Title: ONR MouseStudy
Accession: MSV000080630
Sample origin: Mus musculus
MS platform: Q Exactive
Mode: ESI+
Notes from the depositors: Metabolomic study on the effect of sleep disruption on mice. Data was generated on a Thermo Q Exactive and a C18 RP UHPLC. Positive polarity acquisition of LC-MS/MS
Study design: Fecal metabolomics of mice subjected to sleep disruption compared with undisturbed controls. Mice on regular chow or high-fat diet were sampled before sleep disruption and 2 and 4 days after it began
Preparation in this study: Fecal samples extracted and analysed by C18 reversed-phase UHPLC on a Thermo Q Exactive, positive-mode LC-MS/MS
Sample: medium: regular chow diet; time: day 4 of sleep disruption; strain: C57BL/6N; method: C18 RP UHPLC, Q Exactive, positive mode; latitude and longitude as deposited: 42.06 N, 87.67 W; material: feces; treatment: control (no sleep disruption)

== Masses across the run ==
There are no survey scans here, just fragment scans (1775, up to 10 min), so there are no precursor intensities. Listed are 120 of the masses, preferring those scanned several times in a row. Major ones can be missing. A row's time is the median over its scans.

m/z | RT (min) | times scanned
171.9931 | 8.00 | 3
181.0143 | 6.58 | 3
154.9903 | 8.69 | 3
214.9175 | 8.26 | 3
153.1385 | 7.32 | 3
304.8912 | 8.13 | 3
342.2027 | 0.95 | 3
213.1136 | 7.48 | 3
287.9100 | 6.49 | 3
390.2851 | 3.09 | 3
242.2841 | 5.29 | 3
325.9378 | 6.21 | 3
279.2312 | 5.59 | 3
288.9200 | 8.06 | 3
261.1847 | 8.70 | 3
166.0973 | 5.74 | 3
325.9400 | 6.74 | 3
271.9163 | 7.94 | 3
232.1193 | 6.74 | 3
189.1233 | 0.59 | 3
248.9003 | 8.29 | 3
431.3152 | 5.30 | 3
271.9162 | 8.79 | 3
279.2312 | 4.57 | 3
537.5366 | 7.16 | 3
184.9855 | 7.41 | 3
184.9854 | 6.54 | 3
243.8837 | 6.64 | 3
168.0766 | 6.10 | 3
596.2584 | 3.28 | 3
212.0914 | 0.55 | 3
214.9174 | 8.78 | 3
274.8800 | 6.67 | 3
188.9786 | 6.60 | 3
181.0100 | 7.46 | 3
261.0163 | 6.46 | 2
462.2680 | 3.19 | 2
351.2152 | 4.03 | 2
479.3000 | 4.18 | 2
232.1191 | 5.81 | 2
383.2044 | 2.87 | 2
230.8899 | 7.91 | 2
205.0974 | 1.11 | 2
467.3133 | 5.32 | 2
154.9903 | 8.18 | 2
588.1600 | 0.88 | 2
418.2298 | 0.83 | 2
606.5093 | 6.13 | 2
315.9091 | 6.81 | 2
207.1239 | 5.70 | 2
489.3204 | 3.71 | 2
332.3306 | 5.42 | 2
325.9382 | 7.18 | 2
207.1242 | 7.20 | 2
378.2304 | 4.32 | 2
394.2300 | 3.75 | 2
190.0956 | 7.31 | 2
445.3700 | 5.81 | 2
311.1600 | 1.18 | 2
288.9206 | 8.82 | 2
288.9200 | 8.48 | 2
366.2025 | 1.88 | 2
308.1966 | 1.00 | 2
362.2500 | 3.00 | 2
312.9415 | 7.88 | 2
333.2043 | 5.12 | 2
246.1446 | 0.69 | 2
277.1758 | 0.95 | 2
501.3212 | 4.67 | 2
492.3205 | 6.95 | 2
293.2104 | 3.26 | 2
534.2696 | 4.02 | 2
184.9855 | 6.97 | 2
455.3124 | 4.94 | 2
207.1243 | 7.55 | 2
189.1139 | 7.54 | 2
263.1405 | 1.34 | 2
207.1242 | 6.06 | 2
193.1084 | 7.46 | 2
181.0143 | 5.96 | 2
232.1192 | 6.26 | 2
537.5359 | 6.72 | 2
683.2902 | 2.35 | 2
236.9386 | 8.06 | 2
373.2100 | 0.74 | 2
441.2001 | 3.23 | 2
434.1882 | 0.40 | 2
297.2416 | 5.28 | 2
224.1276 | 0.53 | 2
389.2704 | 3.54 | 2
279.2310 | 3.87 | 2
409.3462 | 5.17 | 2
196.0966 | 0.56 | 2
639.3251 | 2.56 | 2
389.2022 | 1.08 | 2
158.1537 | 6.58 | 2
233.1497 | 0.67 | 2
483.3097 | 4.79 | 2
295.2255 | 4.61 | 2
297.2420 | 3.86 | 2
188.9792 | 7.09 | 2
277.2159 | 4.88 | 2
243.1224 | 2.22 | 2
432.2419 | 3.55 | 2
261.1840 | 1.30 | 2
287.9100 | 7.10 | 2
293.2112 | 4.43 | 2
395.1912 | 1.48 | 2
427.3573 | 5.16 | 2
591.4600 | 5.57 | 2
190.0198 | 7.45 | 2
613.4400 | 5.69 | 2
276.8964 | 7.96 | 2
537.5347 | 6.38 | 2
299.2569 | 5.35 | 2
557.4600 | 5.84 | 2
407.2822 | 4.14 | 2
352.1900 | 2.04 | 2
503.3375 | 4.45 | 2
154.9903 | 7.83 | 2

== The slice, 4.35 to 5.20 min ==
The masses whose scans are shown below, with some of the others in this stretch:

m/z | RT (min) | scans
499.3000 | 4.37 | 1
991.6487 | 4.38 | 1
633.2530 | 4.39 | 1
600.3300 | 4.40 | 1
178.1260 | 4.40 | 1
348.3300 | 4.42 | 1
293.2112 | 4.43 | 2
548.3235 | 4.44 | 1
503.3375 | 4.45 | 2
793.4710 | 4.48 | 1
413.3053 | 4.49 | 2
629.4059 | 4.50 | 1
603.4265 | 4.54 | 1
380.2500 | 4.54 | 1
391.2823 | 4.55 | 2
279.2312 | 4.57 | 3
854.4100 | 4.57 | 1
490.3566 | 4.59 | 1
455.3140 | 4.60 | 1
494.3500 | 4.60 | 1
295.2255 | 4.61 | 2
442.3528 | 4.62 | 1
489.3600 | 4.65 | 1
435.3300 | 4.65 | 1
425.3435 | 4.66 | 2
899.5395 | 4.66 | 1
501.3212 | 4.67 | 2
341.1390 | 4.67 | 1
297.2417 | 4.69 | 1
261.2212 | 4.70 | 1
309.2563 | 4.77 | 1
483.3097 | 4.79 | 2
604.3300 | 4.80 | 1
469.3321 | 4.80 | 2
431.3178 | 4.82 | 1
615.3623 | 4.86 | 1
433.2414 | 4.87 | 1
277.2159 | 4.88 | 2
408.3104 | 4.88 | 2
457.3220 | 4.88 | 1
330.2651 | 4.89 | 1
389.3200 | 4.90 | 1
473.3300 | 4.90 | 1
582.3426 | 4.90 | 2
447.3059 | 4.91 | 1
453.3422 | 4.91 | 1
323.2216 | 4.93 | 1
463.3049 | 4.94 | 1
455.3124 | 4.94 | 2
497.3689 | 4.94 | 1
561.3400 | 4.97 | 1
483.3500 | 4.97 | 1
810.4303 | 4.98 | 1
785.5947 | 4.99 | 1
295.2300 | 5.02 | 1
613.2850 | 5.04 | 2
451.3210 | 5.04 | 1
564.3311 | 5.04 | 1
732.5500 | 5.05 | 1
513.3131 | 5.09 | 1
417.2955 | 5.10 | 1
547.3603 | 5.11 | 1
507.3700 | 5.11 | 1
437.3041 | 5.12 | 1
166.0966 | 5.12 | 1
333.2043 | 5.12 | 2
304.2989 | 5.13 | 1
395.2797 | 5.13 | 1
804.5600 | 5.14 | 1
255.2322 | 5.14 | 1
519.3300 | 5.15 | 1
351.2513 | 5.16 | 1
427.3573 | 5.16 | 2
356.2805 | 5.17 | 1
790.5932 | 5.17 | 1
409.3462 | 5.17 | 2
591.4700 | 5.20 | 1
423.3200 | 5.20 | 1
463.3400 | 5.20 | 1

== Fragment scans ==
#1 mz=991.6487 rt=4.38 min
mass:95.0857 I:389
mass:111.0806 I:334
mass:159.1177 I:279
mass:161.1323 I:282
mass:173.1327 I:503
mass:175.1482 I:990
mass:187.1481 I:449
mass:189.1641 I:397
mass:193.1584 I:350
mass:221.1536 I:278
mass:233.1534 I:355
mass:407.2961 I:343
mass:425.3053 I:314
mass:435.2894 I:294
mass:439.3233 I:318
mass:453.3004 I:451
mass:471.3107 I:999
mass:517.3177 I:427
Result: Fragments with one fitting formula: 173.1327 C13H17+, 161.1323 C12H17+, 159.1177 C12H15+, 95.0857 C7H11+.

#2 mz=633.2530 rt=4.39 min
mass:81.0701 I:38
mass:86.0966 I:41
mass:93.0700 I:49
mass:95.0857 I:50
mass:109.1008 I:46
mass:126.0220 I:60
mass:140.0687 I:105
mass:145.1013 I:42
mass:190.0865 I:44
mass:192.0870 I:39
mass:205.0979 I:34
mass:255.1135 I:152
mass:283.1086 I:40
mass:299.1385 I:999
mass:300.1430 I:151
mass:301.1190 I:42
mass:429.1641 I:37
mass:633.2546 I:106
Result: Best ion formula, uncertain: C33H37N4O9+. Estimated probability 0.53.

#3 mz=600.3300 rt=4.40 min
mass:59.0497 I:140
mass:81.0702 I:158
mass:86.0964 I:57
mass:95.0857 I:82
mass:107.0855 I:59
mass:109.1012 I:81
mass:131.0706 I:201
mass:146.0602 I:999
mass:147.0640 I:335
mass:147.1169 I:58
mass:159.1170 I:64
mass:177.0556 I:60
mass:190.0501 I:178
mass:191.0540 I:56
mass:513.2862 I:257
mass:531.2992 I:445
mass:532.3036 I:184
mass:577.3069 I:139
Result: Fragments with one fitting formula: 159.1170 C12H15+, 109.1012 C8H13+, 95.0857 C7H11+, 81.0702 C6H9+, 59.0497 C3H7O+. Ranked ion formulas (unconfirmed): C30H51NO9P+ 0.20; C37H46NO6+ 0.09.

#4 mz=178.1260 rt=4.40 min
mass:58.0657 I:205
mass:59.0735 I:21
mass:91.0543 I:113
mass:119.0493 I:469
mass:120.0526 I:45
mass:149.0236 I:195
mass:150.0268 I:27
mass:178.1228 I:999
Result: Fragments with one fitting formula: 58.0657 C3H8N+.

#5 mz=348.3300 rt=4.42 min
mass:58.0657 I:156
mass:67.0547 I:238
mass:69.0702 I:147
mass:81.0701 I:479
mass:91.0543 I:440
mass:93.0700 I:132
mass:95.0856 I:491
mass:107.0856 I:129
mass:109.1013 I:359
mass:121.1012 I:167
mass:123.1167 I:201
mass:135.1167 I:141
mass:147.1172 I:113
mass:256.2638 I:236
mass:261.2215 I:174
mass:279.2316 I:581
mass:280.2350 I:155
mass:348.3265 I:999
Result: Fragments with one fitting formula: 109.1013 C8H13+, 95.0856 C7H11+, 91.0543 C7H7+, 81.0701 C6H9+, 67.0547 C5H7+. Possible markers: 91.0543 (benzyl or tropylium).

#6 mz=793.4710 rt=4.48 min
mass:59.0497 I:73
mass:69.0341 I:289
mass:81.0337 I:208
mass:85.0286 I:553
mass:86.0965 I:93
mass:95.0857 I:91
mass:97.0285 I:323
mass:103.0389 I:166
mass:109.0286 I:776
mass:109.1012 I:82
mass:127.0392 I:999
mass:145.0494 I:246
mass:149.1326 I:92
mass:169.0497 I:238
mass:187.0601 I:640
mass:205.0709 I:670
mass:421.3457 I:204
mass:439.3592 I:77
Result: C43H69O13+; most likely C43H68O13 as [M+H]+. No structure assigned. Estimated probability 0.84. Class: Prenol lipids.

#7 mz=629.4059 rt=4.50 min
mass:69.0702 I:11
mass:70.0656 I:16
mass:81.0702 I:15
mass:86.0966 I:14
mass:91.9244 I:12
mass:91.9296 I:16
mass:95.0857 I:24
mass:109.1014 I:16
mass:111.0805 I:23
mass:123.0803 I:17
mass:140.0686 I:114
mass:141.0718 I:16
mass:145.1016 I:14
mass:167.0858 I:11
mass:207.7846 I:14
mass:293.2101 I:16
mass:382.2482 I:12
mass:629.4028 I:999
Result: Fragments with one fitting formula: 109.1014 C8H13+, 95.0857 C7H11+, 86.0966 C5H12N+, 81.0702 C6H9+, 70.0656 C4H8N+.

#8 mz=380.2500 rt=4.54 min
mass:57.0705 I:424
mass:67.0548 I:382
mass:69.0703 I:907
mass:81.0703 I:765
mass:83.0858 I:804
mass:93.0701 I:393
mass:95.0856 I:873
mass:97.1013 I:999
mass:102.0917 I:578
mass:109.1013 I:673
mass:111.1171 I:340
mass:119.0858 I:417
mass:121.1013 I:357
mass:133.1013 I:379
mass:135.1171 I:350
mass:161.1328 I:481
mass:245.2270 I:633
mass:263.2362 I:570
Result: Fragments with one fitting formula: 97.1013 C7H13+, 95.0856 C7H11+, 83.0858 C6H11+, 81.0703 C6H9+, 69.0703 C5H9+.

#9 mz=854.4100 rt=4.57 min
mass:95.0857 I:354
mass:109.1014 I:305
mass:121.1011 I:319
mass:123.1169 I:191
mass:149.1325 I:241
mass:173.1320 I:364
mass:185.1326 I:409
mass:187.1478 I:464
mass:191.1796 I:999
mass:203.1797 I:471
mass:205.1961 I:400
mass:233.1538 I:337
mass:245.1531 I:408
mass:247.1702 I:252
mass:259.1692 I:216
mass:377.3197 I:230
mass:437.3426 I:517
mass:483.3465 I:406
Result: Assigned product ions: 437.3426 C30H45O2+, 203.1797 C15H23+, 191.1796 C14H23+, 187.1478 C14H19+. C42H64NO17+; most likely C42H60O17 as [M+NH4]+. No structure assigned. Estimated probability 0.76.

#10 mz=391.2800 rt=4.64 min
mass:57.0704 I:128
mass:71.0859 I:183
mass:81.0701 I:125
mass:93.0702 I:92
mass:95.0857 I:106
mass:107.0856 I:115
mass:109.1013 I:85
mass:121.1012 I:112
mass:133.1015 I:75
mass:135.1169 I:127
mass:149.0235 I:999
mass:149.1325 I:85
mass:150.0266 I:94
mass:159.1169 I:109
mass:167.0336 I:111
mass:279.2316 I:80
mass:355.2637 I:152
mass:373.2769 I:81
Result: Fragments with one fitting formula: 135.1169 C10H15+, 107.0856 C8H11+, 81.0701 C6H9+, 71.0859 C5H11+, 57.0704 C4H9+.

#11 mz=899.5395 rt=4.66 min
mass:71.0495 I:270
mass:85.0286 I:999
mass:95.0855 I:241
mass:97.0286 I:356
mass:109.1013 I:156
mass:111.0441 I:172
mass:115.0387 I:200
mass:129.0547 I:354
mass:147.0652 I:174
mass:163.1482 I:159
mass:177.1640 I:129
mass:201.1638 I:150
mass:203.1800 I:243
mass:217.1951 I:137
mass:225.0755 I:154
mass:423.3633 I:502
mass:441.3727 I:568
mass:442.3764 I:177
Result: The ion is C47H79O16+. Estimated probability 0.92. Class: Prenol lipids.

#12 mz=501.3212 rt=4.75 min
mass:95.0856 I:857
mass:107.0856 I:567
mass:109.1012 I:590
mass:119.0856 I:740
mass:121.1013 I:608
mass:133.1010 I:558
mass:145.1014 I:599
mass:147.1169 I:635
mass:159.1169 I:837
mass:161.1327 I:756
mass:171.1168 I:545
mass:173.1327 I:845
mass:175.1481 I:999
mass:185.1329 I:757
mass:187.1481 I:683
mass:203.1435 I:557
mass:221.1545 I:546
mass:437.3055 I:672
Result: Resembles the [M+H-H2O]+ spectrum of Arjungenin (CC1(C)CCC2(C(=O)O)CCC3(C)C(=CCC4C5(C)CC(O)C(O)C(C)(CO)C5CCC43C)C2C1O, m/z 487.3418); the precursor differs by +O -H2. (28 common, 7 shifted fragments) That gives C30H45O6+. Likely change: CH2 oxidized to a carbonyl. Treat the relationship as a lead only.

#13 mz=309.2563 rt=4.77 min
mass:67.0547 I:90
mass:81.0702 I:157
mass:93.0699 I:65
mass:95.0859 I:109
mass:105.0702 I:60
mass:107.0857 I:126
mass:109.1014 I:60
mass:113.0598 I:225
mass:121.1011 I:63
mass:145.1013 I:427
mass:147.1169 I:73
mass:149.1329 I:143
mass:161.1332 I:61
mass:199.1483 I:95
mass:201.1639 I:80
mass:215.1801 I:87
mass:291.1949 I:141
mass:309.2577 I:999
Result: The ion is C23H33+. Possibly formed in the source. Estimated probability 0.94.

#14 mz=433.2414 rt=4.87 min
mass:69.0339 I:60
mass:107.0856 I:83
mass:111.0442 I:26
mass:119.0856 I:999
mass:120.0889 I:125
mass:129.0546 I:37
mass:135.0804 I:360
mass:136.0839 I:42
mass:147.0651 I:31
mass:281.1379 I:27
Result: Fragments with one fitting formula: 119.0856 C9H11+, 107.0856 C8H11+.

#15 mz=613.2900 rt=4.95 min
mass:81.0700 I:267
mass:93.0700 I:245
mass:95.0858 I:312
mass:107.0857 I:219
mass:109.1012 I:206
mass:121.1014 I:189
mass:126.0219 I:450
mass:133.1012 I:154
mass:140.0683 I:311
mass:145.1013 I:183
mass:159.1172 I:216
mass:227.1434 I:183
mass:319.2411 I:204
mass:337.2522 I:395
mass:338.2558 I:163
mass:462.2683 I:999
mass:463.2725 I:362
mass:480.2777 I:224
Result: Fragments with one fitting formula: 159.1172 C12H15+, 107.0857 C8H11+, 95.0858 C7H11+, 93.0700 C7H9+, 81.0700 C6H9+.

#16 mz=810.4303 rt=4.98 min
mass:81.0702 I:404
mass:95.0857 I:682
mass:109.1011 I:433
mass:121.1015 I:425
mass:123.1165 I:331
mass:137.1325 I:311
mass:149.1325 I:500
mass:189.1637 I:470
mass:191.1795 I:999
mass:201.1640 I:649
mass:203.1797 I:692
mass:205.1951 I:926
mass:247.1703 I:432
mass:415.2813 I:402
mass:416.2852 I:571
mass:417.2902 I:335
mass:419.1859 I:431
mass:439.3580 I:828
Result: Best ion formula, uncertain: C41H64NO15+. Estimated probability 0.70.

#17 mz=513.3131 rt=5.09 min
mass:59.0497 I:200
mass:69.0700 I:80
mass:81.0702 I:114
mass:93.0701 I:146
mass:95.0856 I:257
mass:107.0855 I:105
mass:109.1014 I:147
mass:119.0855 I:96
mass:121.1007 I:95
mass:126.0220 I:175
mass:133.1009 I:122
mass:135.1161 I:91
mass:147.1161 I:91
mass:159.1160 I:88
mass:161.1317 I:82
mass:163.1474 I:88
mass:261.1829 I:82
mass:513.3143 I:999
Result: Fragments with one fitting formula: 133.1009 C10H13+, 109.1014 C8H13+, 95.0856 C7H11+, 93.0701 C7H9+, 59.0497 C3H7O+.

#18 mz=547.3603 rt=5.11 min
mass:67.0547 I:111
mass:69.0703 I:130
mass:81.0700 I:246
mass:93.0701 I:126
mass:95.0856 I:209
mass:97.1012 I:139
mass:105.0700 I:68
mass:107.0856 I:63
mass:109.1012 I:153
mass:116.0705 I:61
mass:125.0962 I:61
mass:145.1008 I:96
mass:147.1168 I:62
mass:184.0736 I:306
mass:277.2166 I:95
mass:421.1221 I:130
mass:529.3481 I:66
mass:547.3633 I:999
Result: Losses from the precursor: H2O to 529.3481. Fragments with one fitting formula: 109.1012 C8H13+, 97.1012 C7H13+, 95.0856 C7H11+, 81.0700 C6H9+, 69.0703 C5H9+.

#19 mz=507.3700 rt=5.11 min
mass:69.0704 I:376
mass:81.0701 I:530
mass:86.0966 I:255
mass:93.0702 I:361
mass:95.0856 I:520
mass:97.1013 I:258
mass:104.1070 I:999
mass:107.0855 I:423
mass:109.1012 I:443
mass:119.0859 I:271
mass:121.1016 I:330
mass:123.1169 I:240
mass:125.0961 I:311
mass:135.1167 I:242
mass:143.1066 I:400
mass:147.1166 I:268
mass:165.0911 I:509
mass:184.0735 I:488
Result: Fragments with one fitting formula: 109.1012 C8H13+, 107.0855 C8H11+, 104.1070 C5H14NO+, 95.0856 C7H11+, 81.0701 C6H9+. Possible markers: 104.1070 (choline).

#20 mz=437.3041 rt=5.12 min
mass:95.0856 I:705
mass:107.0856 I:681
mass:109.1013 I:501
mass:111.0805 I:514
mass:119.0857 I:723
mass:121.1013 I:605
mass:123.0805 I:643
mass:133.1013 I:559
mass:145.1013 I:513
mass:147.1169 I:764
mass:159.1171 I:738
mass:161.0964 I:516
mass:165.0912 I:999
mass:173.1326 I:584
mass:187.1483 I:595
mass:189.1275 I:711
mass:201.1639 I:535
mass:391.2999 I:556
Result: Losses from the precursor: CH2O2 to 391.2999. The ion is C29H41O3+. A better scan would help confirm this. Estimated probability 0.97.

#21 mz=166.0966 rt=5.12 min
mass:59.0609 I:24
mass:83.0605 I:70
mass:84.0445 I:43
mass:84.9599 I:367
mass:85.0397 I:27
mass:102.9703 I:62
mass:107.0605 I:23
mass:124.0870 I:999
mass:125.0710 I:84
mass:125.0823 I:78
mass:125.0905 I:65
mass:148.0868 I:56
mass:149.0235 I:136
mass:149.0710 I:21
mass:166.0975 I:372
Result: Losses from the precursor: C2H2O to 124.0870. Fragments: 125.0710 C6H9N2O+, 124.0870 C6H10N3+. C8H12N3O+; most likely C8H11N3O as [M+H]+. No structure assigned. Estimated probability 0.86.
Possible structures for C8H11N3O [M+H]+ (probability):
  N-(2,4-diaminophenyl)acetamide, CC(=O)Nc1ccc(N)cc1N 8%
  CC(=O)Nc1cnc(C)nc1C (in silico) 5%
  N-(2,5-dimethylpyrimidin-4-yl)acetamide, CC(=O)Nc1nc(C)ncc1C (in silico) 3%
  none of these 84%

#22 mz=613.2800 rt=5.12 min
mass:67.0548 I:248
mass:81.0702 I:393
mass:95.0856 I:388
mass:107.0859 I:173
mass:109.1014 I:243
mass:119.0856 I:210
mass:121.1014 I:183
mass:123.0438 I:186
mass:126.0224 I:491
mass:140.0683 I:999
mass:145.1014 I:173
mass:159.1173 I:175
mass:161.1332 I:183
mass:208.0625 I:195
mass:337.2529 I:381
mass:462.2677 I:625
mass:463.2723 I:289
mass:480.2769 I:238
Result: The ion is C26H49N2O10S2+. Estimated probability 0.95. Class: Steroids and steroid derivatives. A better scan would help confirm this.

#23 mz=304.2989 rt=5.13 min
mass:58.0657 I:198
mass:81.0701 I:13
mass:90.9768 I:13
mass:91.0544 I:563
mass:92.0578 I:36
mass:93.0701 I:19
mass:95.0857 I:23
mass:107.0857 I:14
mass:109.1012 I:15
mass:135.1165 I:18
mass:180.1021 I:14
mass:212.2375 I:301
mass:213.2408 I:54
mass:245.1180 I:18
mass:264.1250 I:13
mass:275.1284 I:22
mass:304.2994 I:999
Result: Assigned product ions: 212.2375 C14H30N+, 95.0857 C7H11+, 91.0544 C7H7+, 58.0657 C3H8N+. Likely Benzododecinium, CCCCCCCCCCCC[N+](C)(C)Cc1ccccc1 or a close isomer (C21H38N, [M]+). Estimated probability 0.80.

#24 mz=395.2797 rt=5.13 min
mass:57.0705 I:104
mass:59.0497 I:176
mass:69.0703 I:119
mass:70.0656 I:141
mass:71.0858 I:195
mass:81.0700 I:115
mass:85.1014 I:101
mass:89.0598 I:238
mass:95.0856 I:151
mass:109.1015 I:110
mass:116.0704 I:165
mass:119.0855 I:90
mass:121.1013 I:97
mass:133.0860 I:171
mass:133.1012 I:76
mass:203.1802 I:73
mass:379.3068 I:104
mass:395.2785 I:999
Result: Fragments with one fitting formula: 116.0704 C5H10NO2+, 95.0856 C7H11+, 89.0598 C4H9O2+, 71.0858 C5H11+, 59.0497 C3H7O+. Possible markers: 89.0598 (polyethylene glycol unit).

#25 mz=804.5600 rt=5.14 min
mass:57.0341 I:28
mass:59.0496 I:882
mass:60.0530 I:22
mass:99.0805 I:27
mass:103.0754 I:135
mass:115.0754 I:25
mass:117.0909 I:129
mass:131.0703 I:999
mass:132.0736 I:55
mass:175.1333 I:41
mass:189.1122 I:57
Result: Assigned product ions: 131.0703 C6H11O3+, 59.0496 C3H7O+. Best ion formula, uncertain: C39H82NO15+. Estimated probability 0.69.
Possible structures for C39H78O15 [M+NH4]+ (probability):
  CC(O)COC(C)COC(C)COC(C)COC(C)COC(C)COC(C)COC(C)COC(C)COC(C)COC(C)COC(C)COC(C)C(=O)O (in silico) 11%
  CC(O)COC(C)COC(C)COC(C)COC(C)COC(C)COC(C)COC(C)COC(C)COC(C)COC(C)COC(C)COCCC(=O)O 6%
  none of these 83%

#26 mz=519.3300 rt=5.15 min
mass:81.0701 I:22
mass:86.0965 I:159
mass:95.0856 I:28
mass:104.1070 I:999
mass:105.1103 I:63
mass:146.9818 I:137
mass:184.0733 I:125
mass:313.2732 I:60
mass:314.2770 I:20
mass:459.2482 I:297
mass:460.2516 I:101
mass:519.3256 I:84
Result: Fragments with one fitting formula: 104.1070 C5H14NO+, 86.0965 C5H12N+. Possible markers: 104.1070 (choline).

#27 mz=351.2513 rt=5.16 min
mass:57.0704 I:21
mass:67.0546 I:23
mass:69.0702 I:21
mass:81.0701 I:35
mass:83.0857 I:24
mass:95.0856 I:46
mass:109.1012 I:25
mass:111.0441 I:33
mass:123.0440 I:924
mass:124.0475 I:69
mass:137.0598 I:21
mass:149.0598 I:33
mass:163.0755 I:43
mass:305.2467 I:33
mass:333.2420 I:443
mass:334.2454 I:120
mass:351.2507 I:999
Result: Losses from the precursor: H2O to 333.2420. Best ion formula, uncertain: C21H35O4+. A better scan would help confirm this. Estimated probability 0.85.

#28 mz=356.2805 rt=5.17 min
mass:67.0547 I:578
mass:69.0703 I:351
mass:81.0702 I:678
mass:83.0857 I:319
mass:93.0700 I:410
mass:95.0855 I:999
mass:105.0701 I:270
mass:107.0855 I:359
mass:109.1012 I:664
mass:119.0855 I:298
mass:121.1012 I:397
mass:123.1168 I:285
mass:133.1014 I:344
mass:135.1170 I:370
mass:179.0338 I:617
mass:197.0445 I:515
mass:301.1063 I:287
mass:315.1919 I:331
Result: C20H38NO4+; most likely C20H34O4 as [M+NH4]+. No structure assigned. Estimated probability 0.89.

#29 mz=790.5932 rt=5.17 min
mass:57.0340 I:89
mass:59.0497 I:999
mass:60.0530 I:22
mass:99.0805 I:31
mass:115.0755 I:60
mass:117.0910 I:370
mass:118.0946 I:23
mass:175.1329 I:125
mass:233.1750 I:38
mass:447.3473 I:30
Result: [M+NH4]+ of C39H80O14, probably CC(O)COC(C)COC(C)COC(C)COC(C)COC(C)COC(C)COC(C)COC(C)COC(C)COC(C)COC(C)COC(C)CO. Estimated probability 0.77. Class: Organooxygen compounds.
Possible structures for C39H80O14 [M+NH4]+ (probability):
  CC(O)COC(C)COC(C)COC(C)COC(C)COC(C)COC(C)COC(C)COC(C)COC(C)COC(C)COC(C)COC(C)CO 77%
  none of these 23%

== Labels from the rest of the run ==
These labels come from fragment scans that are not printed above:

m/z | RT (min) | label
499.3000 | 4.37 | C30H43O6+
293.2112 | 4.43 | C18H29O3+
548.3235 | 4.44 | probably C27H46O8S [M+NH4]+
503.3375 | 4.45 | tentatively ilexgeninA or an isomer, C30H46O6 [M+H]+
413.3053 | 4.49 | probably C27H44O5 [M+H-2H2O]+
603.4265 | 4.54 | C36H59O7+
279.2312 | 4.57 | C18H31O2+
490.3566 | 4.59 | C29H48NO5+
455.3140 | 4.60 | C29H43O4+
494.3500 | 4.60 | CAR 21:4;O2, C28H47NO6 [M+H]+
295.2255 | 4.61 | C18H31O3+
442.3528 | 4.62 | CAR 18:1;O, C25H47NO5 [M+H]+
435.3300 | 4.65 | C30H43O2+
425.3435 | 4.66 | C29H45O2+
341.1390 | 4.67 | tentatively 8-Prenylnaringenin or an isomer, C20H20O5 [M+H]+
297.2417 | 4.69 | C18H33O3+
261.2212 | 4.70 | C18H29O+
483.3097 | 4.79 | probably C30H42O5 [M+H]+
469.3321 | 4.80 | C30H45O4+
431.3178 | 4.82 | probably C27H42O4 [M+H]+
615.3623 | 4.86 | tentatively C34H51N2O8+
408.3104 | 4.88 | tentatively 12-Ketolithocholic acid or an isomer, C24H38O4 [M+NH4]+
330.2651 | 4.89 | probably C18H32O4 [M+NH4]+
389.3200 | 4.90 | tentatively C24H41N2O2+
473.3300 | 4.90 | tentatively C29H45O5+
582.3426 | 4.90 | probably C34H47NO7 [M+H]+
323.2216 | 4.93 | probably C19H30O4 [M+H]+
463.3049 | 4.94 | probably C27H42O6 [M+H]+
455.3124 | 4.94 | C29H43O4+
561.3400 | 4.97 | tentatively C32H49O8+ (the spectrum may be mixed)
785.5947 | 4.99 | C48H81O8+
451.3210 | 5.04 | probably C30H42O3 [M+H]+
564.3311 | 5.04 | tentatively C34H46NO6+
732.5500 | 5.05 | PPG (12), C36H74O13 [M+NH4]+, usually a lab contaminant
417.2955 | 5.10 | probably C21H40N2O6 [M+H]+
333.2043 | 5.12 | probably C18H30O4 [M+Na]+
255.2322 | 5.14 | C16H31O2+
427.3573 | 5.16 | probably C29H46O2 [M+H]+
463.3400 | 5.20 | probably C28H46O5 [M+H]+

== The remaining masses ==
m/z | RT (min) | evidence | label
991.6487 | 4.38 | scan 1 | not assigned
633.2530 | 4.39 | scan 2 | tentatively C33H37N4O9+
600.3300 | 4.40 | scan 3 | not assigned
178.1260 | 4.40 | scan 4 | not assigned
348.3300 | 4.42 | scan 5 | not assigned
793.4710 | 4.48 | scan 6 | probably C43H68O13 [M+H]+
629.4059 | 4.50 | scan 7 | not assigned
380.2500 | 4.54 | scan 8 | not assigned
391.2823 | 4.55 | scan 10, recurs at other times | not assigned (perhaps background, or a peak's tail)
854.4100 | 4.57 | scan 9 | probably C42H60O17 [M+NH4]+
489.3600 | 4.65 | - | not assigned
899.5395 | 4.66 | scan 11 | C47H79O16+
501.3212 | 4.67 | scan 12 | C30H45O6+
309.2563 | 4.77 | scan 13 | probably C23H33+
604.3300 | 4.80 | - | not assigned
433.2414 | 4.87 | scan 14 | not assigned
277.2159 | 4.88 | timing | probably [M+H-2H2O]+ of the molecule that gives 330.2651 (C18H32O4)
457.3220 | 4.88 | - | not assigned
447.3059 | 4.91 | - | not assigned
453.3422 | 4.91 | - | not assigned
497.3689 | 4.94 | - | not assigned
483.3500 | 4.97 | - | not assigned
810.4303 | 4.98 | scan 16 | tentatively C41H64NO15+
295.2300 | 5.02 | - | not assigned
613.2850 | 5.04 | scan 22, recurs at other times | probably C26H49N2O10S2+ (perhaps background, or a peak's tail)
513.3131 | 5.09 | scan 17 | not assigned
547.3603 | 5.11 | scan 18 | not assigned
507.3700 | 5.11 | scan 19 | not assigned
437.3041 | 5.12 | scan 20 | probably C29H41O3+
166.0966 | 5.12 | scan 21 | probably C8H11N3O [M+H]+
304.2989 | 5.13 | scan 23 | likely Benzododecinium or an isomer, C21H38N [M]+, usually a lab contaminant
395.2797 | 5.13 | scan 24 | not assigned
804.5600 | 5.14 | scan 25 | tentatively C39H82NO15+
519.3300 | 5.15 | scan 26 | not assigned
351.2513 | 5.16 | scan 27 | tentatively C21H35O4+
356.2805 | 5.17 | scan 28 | probably C20H34O4 [M+NH4]+
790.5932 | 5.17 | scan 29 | likely CC(O)COC(C)COC(C)COC(C)COC(C)COC(C)COC(C)COC(C)COC(C)COC(C)COC(C)COC(C)COC(C)CO, C39H80O14 [M+NH4]+, usually a lab contaminant
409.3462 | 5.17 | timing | probably [M+H-H2O]+ of the molecule that gives 427.3573 (C29H46O2)
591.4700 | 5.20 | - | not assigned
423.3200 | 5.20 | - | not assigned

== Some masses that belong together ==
- At 4.89 min, 2 masses probably come from one molecule, C18H32O4: 330.2651 [M+NH4]+ and 277.2159 [M+H-2H2O]+.
- At 5.16 min, 2 masses probably come from one molecule, C29H46O2: 427.3573 [M+H]+ and 409.3462 [M+H-H2O]+.